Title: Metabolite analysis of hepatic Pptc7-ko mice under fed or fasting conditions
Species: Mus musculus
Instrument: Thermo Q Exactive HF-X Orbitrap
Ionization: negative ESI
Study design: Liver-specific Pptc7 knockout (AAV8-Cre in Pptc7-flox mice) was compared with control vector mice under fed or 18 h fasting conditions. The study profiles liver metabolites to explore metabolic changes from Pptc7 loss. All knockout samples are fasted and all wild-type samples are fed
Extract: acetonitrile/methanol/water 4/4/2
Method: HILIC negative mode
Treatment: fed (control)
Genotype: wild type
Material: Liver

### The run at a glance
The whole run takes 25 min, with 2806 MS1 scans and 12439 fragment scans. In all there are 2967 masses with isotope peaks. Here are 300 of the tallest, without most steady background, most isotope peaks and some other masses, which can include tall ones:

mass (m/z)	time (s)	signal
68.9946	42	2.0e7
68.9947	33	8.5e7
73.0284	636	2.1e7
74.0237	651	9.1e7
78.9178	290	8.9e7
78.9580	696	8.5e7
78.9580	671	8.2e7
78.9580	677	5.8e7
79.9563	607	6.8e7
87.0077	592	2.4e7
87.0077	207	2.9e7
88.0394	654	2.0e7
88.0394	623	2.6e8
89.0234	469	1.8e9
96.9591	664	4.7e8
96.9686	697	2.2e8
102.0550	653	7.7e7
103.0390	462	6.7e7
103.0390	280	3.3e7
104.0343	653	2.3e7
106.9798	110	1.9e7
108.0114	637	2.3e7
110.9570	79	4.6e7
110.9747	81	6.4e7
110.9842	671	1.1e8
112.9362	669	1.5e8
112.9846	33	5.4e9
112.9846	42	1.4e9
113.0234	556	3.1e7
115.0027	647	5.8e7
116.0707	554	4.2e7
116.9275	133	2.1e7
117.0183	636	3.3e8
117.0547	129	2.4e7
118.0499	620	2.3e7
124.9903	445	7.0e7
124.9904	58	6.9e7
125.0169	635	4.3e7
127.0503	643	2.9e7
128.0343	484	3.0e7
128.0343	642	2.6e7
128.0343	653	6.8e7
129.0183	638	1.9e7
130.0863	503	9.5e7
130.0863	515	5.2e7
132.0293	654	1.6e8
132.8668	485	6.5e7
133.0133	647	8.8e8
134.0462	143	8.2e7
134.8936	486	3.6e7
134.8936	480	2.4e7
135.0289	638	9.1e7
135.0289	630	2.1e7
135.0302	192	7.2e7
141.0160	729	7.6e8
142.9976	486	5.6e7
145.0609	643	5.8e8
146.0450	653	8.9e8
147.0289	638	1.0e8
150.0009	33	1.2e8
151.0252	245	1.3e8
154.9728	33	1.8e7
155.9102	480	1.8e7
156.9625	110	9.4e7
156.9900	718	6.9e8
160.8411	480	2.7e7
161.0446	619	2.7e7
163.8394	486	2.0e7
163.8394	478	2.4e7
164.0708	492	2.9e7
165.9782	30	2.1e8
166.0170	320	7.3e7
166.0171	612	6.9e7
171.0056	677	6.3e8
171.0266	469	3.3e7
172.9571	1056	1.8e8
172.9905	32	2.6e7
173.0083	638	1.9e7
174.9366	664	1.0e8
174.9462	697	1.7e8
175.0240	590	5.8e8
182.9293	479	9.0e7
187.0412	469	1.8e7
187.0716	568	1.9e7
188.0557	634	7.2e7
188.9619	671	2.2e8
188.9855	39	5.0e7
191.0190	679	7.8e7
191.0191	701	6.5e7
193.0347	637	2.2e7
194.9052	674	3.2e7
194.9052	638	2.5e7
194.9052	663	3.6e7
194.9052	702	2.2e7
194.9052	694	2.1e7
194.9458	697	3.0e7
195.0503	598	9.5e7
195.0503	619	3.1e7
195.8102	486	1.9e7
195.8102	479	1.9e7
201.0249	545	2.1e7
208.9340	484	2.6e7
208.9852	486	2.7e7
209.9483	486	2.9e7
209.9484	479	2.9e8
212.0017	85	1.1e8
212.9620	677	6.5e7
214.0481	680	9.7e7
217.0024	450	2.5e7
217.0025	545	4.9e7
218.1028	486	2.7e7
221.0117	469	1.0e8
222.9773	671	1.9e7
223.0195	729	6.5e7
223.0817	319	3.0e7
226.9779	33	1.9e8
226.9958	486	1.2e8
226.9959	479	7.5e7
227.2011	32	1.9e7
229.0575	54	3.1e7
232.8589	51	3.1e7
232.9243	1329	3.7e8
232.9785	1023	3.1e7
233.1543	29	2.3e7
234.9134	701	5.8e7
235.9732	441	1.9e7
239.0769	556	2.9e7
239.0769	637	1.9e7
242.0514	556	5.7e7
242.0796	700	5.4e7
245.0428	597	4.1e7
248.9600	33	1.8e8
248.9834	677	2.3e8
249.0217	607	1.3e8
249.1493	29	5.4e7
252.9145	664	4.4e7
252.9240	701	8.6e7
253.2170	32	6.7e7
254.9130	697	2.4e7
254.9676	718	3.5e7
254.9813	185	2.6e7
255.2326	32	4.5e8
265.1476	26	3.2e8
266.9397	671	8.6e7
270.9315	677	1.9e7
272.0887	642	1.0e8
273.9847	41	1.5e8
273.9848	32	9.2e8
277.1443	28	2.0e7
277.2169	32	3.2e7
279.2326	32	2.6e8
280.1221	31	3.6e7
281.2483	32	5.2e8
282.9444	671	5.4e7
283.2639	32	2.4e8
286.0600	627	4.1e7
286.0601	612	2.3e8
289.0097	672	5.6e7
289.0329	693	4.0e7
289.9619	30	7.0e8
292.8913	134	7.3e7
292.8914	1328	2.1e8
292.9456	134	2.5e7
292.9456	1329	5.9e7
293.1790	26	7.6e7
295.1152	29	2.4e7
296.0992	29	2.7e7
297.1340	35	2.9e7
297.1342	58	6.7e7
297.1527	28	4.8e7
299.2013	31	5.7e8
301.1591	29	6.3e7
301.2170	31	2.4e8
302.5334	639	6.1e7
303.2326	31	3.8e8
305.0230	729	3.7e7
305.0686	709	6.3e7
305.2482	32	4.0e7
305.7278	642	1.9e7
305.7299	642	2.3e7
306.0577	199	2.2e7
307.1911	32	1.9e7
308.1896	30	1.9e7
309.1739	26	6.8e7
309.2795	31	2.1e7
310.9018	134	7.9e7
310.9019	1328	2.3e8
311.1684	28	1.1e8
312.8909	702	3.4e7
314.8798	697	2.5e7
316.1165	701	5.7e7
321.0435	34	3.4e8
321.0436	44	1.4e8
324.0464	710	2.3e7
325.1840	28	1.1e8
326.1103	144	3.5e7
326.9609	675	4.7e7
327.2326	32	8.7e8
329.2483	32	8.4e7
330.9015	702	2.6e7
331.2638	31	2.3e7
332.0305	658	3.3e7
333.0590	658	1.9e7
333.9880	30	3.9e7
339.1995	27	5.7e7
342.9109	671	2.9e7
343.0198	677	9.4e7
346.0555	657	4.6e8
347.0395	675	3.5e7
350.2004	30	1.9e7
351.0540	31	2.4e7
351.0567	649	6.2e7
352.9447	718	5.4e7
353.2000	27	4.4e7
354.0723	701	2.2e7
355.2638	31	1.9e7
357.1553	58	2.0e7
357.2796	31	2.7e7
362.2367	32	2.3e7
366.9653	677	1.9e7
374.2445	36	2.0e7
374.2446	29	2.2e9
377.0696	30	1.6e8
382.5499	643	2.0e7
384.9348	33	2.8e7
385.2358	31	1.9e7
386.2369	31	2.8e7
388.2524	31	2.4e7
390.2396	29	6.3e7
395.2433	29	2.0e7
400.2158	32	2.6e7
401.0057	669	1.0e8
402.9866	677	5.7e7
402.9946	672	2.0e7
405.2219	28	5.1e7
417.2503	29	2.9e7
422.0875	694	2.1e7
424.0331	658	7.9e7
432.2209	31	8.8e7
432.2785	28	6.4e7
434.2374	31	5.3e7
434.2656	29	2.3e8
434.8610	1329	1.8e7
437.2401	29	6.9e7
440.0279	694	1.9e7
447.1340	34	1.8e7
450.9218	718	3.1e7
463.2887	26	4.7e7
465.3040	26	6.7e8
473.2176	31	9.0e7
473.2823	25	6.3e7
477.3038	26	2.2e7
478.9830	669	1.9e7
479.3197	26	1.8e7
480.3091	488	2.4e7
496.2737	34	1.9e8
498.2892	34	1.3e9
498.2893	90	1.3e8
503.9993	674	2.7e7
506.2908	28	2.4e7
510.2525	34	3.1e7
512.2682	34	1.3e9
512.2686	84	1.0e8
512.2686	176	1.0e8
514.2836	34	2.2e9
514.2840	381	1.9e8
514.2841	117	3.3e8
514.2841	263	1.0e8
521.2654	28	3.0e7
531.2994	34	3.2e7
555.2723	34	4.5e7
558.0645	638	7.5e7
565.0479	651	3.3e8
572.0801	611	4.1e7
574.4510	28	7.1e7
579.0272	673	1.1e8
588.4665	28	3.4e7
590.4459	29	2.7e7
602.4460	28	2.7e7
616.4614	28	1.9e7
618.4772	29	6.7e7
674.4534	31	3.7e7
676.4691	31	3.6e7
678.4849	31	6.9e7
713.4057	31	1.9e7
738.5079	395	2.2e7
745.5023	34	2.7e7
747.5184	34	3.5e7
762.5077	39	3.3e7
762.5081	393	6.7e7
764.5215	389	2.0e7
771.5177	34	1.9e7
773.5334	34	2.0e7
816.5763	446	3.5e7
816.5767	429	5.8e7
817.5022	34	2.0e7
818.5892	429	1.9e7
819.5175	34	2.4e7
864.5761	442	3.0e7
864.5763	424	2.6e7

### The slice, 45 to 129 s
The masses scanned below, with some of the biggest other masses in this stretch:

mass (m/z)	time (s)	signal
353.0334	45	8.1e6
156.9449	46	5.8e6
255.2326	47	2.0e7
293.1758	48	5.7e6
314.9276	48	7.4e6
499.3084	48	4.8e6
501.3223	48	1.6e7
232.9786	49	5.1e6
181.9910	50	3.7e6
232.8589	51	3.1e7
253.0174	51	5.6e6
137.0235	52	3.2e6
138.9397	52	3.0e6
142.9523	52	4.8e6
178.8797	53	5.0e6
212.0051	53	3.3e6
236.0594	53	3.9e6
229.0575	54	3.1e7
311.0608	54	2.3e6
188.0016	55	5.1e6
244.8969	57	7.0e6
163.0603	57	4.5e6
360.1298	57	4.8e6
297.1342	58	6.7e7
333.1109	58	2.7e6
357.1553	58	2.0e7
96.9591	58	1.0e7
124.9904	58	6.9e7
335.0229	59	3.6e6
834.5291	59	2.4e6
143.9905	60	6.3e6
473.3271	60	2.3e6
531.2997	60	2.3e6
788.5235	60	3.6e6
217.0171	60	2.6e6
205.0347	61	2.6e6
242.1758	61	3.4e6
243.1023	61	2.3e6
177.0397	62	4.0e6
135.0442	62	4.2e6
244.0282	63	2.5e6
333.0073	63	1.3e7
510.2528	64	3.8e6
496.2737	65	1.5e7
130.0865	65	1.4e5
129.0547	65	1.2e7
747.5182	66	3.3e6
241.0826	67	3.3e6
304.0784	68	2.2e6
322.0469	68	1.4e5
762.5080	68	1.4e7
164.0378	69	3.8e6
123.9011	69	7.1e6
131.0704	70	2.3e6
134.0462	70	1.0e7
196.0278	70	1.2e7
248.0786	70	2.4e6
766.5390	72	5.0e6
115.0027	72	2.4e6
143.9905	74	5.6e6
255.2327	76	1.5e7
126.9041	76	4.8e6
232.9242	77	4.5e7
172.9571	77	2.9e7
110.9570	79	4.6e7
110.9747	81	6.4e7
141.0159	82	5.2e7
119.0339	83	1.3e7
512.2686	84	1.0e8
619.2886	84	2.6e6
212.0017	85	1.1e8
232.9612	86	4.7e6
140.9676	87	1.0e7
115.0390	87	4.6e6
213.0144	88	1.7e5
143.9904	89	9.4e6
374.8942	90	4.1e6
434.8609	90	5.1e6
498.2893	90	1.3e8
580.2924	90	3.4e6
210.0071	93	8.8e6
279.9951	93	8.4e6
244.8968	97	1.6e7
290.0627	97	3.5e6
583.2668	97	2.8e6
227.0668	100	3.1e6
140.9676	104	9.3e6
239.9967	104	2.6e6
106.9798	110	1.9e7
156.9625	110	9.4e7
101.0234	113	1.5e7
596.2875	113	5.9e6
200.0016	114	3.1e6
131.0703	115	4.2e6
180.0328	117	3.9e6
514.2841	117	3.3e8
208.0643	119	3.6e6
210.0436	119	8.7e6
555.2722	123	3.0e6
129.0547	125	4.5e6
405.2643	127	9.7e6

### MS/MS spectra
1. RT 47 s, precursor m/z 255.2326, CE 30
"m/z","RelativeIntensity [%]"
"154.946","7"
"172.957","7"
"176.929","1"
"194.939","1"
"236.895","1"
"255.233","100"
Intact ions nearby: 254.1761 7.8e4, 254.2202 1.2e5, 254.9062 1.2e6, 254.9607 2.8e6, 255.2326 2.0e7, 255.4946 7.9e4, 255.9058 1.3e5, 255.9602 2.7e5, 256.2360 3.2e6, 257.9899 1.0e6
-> Ion C16H31O2-, likely [M-H]- of C16H32O2; structure open.

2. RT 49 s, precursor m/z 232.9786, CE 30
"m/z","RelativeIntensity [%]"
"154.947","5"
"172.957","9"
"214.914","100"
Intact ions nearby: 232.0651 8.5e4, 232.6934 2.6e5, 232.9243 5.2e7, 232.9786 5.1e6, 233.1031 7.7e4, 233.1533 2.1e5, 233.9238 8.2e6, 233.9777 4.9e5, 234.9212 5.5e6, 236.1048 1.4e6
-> Reads as inorganic or metal-containing ion. Estimated probability 0.80. The spectrum may be mixed.

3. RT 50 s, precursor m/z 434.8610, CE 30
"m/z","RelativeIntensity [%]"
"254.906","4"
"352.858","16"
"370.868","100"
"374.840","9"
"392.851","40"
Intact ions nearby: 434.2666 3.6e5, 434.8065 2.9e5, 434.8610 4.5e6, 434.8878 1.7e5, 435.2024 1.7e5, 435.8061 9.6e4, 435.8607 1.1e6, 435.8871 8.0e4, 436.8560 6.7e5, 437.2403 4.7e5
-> Reads as inorganic or metal-containing ion. Estimated probability 0.80.

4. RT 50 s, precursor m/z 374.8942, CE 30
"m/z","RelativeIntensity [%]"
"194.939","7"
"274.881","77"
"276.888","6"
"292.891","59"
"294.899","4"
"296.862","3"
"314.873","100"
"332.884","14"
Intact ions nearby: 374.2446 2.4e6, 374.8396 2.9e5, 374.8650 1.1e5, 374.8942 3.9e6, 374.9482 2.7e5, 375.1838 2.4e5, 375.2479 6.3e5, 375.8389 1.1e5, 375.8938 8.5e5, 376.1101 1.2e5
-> Reads as inorganic or metal-containing ion. Estimated probability 0.80.

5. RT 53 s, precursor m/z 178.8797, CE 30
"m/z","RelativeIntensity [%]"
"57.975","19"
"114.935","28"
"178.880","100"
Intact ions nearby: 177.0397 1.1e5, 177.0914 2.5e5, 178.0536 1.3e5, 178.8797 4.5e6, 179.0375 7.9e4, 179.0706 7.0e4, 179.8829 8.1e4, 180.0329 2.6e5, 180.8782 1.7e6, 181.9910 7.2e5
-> Reads as inorganic or metal-containing ion. A better scan would help confirm this. Estimated probability 0.78.

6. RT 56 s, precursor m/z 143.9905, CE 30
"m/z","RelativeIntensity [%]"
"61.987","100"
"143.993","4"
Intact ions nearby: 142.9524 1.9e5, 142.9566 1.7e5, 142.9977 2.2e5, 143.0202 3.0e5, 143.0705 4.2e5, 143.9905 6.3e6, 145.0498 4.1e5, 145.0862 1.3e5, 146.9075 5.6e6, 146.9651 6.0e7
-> Reads as inorganic or metal-containing ion. Estimated probability 0.65.

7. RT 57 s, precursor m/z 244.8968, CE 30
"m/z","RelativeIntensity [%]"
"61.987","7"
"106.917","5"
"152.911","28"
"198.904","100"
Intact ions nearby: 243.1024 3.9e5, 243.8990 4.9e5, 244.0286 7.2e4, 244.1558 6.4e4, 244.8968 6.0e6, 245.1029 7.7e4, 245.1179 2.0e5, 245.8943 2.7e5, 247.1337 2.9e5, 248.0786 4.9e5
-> Reads as inorganic or metal-containing ion. Estimated probability 0.80.

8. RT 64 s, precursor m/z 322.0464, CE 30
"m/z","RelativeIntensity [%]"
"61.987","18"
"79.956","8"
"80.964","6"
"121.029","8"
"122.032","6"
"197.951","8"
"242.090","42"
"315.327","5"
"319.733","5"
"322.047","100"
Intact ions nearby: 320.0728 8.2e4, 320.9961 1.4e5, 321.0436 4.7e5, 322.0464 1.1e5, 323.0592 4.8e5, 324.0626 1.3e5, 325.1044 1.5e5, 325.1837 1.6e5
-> Best ion formula, uncertain: C15H13O6S-. The selected precursor is its M+1 isotope peak.

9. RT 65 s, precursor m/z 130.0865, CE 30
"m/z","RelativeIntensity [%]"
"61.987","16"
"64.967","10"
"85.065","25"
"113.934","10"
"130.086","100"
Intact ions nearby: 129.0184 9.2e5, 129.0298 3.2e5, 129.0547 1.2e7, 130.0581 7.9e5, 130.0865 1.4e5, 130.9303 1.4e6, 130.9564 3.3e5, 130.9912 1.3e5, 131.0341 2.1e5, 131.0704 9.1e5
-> Best ion formula, uncertain: C6H12NO2-. A better scan would help confirm this. The spectrum may be mixed.

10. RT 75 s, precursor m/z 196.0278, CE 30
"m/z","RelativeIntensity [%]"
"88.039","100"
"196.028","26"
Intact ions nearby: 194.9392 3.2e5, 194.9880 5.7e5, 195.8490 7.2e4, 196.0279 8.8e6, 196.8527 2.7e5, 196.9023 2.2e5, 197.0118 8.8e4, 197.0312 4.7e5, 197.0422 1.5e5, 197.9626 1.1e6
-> Best ion formula, uncertain: C5H10NO5S-. Estimated probability 0.52.
Fragment ions:
- 196.028 C5H10NO5S- (precursor)
- 88.039 C3H6NO2- loss of C2H4O3S
Structure candidates for C5H11NO5S [M-H]-, most likely first:
- 0.47 Tauropine, CC(NCCS(=O)(=O)O)C(=O)O
- 0.53 other

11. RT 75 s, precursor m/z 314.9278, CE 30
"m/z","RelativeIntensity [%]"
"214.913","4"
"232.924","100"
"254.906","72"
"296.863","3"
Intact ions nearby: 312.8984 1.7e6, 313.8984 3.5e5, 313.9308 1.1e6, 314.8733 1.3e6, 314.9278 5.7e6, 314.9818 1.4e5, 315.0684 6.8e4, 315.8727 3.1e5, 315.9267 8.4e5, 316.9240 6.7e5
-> Reads as inorganic or metal-containing ion. Estimated probability 0.80.

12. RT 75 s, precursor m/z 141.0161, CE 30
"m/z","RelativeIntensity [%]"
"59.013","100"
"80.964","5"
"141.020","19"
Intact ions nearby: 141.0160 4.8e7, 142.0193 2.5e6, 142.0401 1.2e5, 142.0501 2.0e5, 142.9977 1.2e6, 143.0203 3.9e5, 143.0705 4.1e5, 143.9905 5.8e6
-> Best ion formula, uncertain: C4H6NaO4-. Another ion of the same compound would help confirm this. Estimated probability 0.57.
Fragment ions:
- 59.013 C2H3O2- loss of C2H3NaO2

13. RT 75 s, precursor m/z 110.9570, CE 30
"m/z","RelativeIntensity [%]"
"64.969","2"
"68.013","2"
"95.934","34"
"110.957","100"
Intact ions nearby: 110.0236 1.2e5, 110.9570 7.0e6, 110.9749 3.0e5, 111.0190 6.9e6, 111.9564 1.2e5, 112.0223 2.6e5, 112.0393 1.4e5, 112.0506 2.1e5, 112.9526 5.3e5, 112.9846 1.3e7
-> Reads as inorganic or metal-containing ion. Estimated probability 0.80. The spectrum may be mixed.

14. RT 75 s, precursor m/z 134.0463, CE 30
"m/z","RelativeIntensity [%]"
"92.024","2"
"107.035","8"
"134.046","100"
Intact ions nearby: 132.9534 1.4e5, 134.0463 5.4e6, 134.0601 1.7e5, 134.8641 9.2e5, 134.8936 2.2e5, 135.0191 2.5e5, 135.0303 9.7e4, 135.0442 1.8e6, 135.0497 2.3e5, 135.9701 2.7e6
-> [M-H]- of C5H5N5; best candidate, uncertain: Adenine, Nc1nc[nH]c2ncnc1-2. A better scan would help confirm this. Estimated probability 0.54.
Fragment ions:
- 134.046 C5H4N5- (precursor)
- 107.035 C4H3N4- loss of HCN
- 92.024 C4H2N3- loss of CH2N2
Structure candidates for C5H5N5 [M-H]-, most likely first:
- 0.54 Adenine, Nc1nc[nH]c2ncnc1-2
- 0.11 1H-Pyrazolo[3,4-d]pyrimidin-4-amine, Nc1ncnc2[nH]ncc12
- 0.03 1,6-dihydroimidazo[4,5-e][1,2,4]triazepine, C1=NNC=Nc2nc[nH]c21
- 0.32 other

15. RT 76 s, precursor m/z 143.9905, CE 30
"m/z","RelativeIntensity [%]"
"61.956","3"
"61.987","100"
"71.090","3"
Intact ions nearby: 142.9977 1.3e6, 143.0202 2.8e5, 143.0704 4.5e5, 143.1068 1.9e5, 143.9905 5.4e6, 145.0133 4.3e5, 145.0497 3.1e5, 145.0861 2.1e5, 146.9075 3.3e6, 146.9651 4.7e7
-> Probably not a sample metabolite as such: salt cluster ion, C2H3NO5Na-. A better scan would help confirm this. Estimated probability 0.94.

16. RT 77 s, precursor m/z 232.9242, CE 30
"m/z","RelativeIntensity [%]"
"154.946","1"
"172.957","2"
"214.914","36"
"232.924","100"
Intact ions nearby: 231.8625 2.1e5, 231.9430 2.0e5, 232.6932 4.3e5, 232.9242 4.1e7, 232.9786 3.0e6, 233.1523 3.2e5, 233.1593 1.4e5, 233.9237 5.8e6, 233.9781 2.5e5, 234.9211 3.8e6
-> Reads as inorganic or metal-containing ion. Estimated probability 0.80.

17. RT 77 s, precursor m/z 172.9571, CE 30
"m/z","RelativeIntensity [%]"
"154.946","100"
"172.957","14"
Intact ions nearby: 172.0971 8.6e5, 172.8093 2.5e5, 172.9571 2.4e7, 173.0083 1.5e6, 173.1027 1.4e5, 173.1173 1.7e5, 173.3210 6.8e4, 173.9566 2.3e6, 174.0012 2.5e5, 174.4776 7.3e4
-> Reads as inorganic or metal-containing ion. Estimated probability 0.80.

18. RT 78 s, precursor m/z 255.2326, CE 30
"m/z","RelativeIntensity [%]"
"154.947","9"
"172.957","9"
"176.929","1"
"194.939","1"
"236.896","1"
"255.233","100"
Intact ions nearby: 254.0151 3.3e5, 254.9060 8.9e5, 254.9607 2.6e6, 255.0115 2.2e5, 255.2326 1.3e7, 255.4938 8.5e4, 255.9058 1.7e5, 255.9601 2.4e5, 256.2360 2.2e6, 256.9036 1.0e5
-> Ion C16H31O2-, likely [M-H]- of C16H32O2; structure open.

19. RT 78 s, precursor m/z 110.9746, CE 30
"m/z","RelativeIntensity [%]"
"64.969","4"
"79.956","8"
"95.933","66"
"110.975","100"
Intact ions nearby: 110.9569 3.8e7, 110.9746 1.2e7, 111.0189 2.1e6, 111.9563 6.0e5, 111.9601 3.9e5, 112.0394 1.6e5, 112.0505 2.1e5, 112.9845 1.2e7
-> Reads as inorganic or metal-containing ion. Estimated probability 0.80. The spectrum may be mixed.

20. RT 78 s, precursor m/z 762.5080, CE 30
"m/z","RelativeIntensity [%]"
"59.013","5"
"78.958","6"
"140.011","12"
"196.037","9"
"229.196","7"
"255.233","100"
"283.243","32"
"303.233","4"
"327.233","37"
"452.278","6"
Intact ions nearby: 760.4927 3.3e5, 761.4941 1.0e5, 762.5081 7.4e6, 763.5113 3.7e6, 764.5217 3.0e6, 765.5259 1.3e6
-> The fragments point to phosphatidylethanolamine: PE 16:0_22:6, C43H74NO8P, [M-H]-.
Fragment ions:
- 452.278 C28H38NO4-
- 229.196 C17H25-
- 196.037 C5H11NO5P-
- 140.011 C2H7NO4P-
- 78.958 O3P-
- 59.013 C2H3O2-

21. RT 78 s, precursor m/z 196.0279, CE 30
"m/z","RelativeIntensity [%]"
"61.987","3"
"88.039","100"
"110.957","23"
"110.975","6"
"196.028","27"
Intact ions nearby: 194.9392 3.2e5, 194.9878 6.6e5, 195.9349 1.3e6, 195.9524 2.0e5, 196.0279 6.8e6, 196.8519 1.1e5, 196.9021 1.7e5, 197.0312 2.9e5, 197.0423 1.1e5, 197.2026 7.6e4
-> Best ion formula, uncertain: C5H10NO5S-. Estimated probability 0.52.
Fragment ions:
- 196.028 C5H10NO5S- (precursor)
- 110.975 CH3O4S- loss of C4H7NO
- 88.039 C3H6NO2- loss of C2H4O3S
Structure candidates for C5H11NO5S [M-H]-, most likely first:
- 0.46 Tauropine, CC(NCCS(=O)(=O)O)C(=O)O
- 0.54 other

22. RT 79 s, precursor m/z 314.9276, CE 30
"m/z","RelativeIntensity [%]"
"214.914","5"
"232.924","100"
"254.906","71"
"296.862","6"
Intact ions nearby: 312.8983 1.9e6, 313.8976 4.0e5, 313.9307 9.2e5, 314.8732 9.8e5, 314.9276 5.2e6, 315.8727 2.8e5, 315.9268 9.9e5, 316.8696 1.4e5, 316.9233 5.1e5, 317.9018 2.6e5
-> Reads as inorganic or metal-containing ion. Estimated probability 0.80.

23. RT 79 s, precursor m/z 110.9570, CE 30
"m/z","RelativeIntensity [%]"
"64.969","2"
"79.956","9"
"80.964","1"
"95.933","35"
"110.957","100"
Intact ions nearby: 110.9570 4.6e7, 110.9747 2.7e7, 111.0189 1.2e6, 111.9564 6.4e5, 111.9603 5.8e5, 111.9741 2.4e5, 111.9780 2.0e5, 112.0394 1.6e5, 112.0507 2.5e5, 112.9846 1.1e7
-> Reads as inorganic or metal-containing ion. A better scan would help confirm this. Estimated probability 0.78.

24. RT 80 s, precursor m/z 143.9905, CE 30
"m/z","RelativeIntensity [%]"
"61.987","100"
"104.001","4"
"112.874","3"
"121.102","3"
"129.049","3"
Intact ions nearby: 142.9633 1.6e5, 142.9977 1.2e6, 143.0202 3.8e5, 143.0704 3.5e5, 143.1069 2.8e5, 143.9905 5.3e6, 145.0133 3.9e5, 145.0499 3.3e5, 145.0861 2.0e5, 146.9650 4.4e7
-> Reads as inorganic or metal-containing ion. Estimated probability 0.65.

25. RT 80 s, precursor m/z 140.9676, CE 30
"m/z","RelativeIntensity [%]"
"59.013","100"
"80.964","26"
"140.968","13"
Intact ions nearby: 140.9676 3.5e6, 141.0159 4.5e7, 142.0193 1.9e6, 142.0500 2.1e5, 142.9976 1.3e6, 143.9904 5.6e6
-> Ion C2H5O3S2-, likely [M-H]- of C2H6O3S2; structure open. Estimated probability 0.80. The spectrum may be mixed.
Fragment ions:
- 140.968 C2H5O3S2- (precursor)
- 80.964 HO3S- loss of C2H4S
- 59.013 C2H3O2- loss of H2OS2
Structure candidates for C2H6O3S2 [M-H]-, most likely first:
- 0.14 2-Mercaptoethanesulfonic acid, O=S(=O)(O)CCS
- 0.86 other

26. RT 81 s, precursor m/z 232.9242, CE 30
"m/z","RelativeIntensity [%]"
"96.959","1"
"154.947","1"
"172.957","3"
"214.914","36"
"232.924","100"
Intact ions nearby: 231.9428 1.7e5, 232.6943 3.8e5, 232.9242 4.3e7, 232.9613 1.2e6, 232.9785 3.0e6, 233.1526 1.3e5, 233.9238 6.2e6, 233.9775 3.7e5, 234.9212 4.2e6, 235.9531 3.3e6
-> Reads as inorganic or metal-containing ion. Estimated probability 0.80.

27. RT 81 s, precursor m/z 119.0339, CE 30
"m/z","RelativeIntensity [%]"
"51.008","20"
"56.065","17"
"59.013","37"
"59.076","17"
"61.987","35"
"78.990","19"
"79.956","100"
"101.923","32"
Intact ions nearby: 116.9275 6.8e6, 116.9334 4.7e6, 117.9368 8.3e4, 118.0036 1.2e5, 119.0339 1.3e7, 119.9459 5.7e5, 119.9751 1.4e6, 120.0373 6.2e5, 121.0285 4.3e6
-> Precursor loses C2H4O2 to 59.013. Formula: undetermined. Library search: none.

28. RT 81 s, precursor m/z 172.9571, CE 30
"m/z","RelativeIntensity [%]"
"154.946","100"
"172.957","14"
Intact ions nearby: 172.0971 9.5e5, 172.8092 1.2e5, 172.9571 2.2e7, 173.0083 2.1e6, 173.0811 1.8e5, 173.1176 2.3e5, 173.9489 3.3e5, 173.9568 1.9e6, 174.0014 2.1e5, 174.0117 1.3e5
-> Reads as inorganic or metal-containing ion. Estimated probability 0.80.

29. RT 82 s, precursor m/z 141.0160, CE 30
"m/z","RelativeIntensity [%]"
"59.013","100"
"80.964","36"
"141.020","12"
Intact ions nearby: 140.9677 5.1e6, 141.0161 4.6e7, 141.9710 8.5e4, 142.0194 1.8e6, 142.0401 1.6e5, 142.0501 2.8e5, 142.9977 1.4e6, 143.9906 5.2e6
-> Best ion formula, uncertain: C4H6NaO4-. Another ion of the same compound would help confirm this. Estimated probability 0.51.
Fragment ions:
- 59.013 C2H3O2- loss of C2H3NaO2

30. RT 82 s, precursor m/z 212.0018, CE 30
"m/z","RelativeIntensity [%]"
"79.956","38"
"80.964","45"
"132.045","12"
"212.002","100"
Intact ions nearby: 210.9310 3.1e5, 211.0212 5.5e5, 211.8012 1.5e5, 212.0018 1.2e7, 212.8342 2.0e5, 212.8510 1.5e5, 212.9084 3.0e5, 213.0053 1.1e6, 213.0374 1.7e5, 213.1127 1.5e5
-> Composition C8H6NO4S-; not identified further. Estimated probability 1.00. Likely class: Organic sulfuric acids and derivatives.
Fragment ions:
- 212.002 C8H6NO4S- (precursor)
- 132.045 C8H6NO- loss of SO3
- 80.964 HO3S- loss of C8H5NO

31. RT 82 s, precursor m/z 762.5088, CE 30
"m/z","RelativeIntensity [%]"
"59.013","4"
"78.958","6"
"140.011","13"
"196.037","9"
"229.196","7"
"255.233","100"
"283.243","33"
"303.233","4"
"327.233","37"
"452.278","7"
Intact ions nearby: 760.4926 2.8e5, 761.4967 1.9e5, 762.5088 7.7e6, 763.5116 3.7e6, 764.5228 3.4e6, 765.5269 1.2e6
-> [M-H]- of PE 16:0_22:6, C43H74NO8P (rule-based lipid annotation).
Fragment ions:
- 452.278 C28H38NO4-
- 229.196 C17H25-
- 196.037 C5H11NO5P-
- 140.011 C2H7NO4P-
- 78.958 O3P-
- 59.013 C2H3O2-

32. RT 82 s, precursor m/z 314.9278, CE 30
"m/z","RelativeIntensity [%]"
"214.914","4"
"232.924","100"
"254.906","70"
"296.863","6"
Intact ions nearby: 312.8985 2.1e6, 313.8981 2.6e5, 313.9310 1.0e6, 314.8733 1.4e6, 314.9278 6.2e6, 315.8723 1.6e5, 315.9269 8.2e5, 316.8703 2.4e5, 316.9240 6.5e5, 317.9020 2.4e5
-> Reads as inorganic or metal-containing ion. Estimated probability 0.80.

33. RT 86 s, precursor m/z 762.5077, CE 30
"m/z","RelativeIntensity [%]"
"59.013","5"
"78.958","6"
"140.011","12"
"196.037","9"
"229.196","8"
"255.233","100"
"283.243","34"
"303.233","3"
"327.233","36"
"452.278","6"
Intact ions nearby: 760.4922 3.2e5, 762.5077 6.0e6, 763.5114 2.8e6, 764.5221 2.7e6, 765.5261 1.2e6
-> Level 3: PE 16:0_22:6 | C43H74NO8P | [M-H]-.
Fragment ions:
- 452.278 C28H38NO4-
- 196.037 C5H11NO5P-
- 140.011 C2H7NO4P-
- 78.958 O3P-
- 59.013 C2H3O2-

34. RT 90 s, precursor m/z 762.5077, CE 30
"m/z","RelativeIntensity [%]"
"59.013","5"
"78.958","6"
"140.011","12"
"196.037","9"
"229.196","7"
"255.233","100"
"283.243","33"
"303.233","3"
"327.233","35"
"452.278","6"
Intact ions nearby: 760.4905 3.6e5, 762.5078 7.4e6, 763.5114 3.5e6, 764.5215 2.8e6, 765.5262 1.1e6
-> The fragments point to phosphatidylethanolamine: PE 16:0_22:6, C43H74NO8P, [M-H]-.
Fragment ions:
- 452.278 C28H38NO4-
- 229.196 C17H25-
- 196.037 C5H11NO5P-
- 140.011 C2H7NO4P-
- 78.958 O3P-
- 59.013 C2H3O2-

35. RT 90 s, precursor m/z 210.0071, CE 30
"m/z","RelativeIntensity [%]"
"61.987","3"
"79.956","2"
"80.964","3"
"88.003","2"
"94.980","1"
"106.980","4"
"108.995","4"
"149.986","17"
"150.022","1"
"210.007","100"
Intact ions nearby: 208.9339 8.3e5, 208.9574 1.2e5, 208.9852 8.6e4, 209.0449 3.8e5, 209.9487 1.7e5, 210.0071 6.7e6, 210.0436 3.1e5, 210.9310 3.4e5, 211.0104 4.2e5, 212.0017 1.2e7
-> Composition C5H8NO6S-; not identified further. Estimated probability 1.00.
Fragment ions:
- 210.007 C5H8NO6S- (precursor)
- 149.986 C3H4NO4S- loss of C2H4O2
- 108.995 C2H5O3S- loss of C3H3NO3
- 106.980 C2H3O3S- loss of C3H5NO3
- 94.980 CH3O3S- loss of C4H5NO3
- 88.003 C2H2NO3- loss of C3H6O3S
- 80.964 HO3S- loss of C5H7NO3

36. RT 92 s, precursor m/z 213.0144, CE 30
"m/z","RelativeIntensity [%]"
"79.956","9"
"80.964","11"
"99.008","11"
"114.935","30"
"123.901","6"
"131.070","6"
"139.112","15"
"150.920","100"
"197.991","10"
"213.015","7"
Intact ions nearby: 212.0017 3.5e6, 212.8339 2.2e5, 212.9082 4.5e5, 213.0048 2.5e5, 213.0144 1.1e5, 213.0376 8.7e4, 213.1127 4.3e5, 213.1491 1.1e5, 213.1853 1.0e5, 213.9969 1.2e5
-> Reads as inorganic or metal-containing ion. A better scan would help confirm this. Estimated probability 0.78. The spectrum may be mixed.

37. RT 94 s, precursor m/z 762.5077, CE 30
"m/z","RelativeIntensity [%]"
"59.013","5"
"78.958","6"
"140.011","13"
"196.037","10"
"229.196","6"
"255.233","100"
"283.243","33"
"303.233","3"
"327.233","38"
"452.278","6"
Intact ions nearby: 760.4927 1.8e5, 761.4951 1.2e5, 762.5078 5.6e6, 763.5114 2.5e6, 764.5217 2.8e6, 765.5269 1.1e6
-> Fragments are those of a phosphatidylethanolamine. Mass fits PE 16:0_22:6, C43H74NO8P, as [M-H]-. Chain lengths come from the fragments; sn-positions and double-bond positions are open.
Fragment ions:
- 452.278 C28H38NO4-
- 229.196 C17H25-
- 196.037 C5H11NO5P-
- 140.011 C2H7NO4P-
- 78.958 O3P-
- 59.013 C2H3O2-

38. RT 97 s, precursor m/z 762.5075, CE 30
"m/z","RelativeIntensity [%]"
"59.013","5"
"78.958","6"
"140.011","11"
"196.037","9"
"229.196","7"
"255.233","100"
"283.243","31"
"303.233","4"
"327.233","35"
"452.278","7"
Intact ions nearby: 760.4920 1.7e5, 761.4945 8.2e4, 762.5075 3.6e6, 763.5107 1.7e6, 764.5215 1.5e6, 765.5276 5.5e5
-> Fragments are those of a phosphatidylethanolamine. Mass fits PE 16:0_22:6, C43H74NO8P, as [M-H]-.
Fragment ions:
- 452.278 C28H38NO4-
- 229.196 C17H25-
- 196.037 C5H11NO5P-
- 140.011 C2H7NO4P-
- 78.958 O3P-
- 59.013 C2H3O2-

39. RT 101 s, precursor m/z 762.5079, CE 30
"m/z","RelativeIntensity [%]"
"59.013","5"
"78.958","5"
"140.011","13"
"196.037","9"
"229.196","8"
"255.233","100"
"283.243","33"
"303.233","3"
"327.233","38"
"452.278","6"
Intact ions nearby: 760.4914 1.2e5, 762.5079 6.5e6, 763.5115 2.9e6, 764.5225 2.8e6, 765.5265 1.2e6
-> [M-H]- of PE 16:0_22:6, C43H74NO8P (rule-based lipid annotation). Chain lengths come from the fragments; sn-positions and double-bond positions are open.
Fragment ions:
- 452.278 C28H38NO4-
- 196.037 C5H11NO5P-
- 140.011 C2H7NO4P-
- 78.958 O3P-
- 59.013 C2H3O2-

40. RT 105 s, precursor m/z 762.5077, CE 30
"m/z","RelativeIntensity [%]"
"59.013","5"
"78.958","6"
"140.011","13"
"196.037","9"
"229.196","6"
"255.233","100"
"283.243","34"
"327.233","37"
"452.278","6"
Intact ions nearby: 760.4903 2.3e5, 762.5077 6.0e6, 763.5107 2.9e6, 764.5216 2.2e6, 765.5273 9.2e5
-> [M-H]- of PE 16:0_22:6, C43H74NO8P (rule-based lipid annotation).
Fragment ions:
- 452.278 C28H38NO4-
- 229.196 C17H25-
- 196.037 C5H11NO5P-
- 140.011 C2H7NO4P-
- 78.958 O3P-
- 59.013 C2H3O2-

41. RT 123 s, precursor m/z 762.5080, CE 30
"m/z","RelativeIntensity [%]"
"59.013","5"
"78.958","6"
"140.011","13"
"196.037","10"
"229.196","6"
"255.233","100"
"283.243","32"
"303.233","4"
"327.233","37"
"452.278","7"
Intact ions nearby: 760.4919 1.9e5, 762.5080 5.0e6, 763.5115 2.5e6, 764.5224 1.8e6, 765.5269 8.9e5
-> The fragments point to phosphatidylethanolamine: PE 16:0_22:6, C43H74NO8P, [M-H]-.
Fragment ions:
- 452.278 C28H38NO4-
- 229.196 C17H25-
- 196.037 C5H11NO5P-
- 140.011 C2H7NO4P-
- 78.958 O3P-
- 59.013 C2H3O2-

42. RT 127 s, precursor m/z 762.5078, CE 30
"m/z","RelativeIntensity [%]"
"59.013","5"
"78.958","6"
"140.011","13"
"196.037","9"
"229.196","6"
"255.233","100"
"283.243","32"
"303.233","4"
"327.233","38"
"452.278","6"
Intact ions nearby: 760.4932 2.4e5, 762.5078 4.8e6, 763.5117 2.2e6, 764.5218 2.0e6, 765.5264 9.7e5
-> PE 16:0_22:6, C43H74NO8P, [M-H]-; phosphatidylethanolamine by its class-specific fragments.
Fragment ions:
- 452.278 C28H38NO4-
- 229.196 C17H25-
- 196.037 C5H11NO5P-
- 140.011 C2H7NO4P-
- 78.958 O3P-
- 59.013 C2H3O2-

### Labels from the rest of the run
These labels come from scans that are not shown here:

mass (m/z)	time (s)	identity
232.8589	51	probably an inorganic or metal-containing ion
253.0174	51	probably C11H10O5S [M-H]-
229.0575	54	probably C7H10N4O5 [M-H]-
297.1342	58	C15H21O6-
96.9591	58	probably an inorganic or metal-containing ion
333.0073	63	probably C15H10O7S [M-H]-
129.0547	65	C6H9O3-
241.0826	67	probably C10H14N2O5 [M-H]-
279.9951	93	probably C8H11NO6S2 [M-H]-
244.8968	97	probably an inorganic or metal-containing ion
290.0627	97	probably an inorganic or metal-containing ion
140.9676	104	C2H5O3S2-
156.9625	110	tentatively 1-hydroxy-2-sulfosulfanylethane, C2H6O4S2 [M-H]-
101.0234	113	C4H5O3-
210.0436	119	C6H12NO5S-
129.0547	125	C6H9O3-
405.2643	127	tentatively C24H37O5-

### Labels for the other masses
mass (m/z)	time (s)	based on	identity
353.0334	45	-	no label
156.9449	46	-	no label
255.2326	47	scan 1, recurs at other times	probably C16H32O2 [M-H]- (perhaps background, or a peak's tail)
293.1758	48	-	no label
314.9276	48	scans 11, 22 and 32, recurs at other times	probably an inorganic or metal-containing ion (perhaps background, or a peak's tail)
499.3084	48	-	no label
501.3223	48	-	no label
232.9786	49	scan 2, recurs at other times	probably an inorganic or metal-containing ion (perhaps background, or a peak's tail)
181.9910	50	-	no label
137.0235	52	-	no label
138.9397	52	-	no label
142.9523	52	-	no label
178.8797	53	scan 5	probably an inorganic or metal-containing ion
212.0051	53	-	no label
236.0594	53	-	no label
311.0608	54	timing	probably [M-H+CH3COONa]- of the molecule that gives 229.0575 (C7H10N4O5)
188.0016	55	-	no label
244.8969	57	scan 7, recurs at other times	probably an inorganic or metal-containing ion (perhaps background, or a peak's tail)
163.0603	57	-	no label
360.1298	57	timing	probably [M+NO3]- of the molecule that gives 297.1342 (C15H22O6)
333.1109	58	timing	probably [M+Cl]- of the molecule that gives 297.1342 (C15H22O6)
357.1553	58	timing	probably [M+CH3COO]- of the molecule that gives 297.1342 (C15H22O6)
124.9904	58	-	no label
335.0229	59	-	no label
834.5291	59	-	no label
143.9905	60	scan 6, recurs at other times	probably an inorganic or metal-containing ion (perhaps background, or a peak's tail)
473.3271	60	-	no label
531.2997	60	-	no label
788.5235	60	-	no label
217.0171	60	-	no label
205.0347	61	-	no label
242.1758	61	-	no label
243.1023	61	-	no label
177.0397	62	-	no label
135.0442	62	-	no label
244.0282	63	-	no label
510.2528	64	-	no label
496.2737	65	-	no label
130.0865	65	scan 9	tentatively C6H12NO2- (the spectrum may be mixed)
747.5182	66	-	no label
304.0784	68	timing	probably [M+NO3]- of the molecule that gives 241.0826 (C10H14N2O5)
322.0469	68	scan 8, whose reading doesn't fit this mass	no label
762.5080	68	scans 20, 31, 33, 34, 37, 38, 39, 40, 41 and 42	PE 16:0_22:6, C43H74NO8P [M-H]-
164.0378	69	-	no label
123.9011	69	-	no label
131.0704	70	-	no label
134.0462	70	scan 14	tentatively Adenine, C5H5N5 [M-H]-
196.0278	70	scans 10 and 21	tentatively C5H10NO5S-
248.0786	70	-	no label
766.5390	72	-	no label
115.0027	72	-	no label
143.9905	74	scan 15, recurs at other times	probably a salt cluster ion (perhaps background, or a peak's tail)
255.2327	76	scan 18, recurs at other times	probably C16H32O2 [M-H]- (perhaps background, or a peak's tail)
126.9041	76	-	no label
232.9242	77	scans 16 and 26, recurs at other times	probably an inorganic or metal-containing ion (perhaps background, or a peak's tail)
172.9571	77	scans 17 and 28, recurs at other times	probably an inorganic or metal-containing ion (perhaps background, or a peak's tail)
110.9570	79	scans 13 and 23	probably an inorganic or metal-containing ion
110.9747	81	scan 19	probably an inorganic or metal-containing ion
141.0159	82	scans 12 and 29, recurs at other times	tentatively C4H6NaO4- (perhaps background, or a peak's tail)
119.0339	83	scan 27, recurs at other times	no label (perhaps background, or a peak's tail)
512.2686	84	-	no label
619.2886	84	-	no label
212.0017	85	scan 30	C8H6NO4S-
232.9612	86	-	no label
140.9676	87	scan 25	probably C2H6O3S2 [M-H]- (the spectrum may be mixed)
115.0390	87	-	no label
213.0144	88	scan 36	probably an inorganic or metal-containing ion
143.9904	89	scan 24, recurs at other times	probably an inorganic or metal-containing ion (perhaps background, or a peak's tail)
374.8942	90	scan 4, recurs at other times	probably an inorganic or metal-containing ion (perhaps background, or a peak's tail)
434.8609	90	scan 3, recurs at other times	probably an inorganic or metal-containing ion (perhaps background, or a peak's tail)
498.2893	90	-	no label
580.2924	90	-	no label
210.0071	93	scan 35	C5H8NO6S-
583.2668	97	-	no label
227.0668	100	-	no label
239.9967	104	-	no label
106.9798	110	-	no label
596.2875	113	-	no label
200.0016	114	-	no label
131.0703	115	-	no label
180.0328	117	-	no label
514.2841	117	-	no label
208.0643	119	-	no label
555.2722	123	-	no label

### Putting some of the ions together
- At 54 s, 2 masses probably come from one molecule, C7H10N4O5: 229.0575 [M-H]- and 311.0608 [M-H+CH3COONa]-.
- At 58 s, 4 masses probably come from one molecule, C15H22O6: 297.1342 [M-H]-, 357.1553 [M+CH3COO]-, 333.1109 [M+Cl]- and 360.1298 [M+NO3]-.
- At 67 s, 2 masses probably come from one molecule, C10H14N2O5: 241.0826 [M-H]- and 304.0784 [M+NO3]-.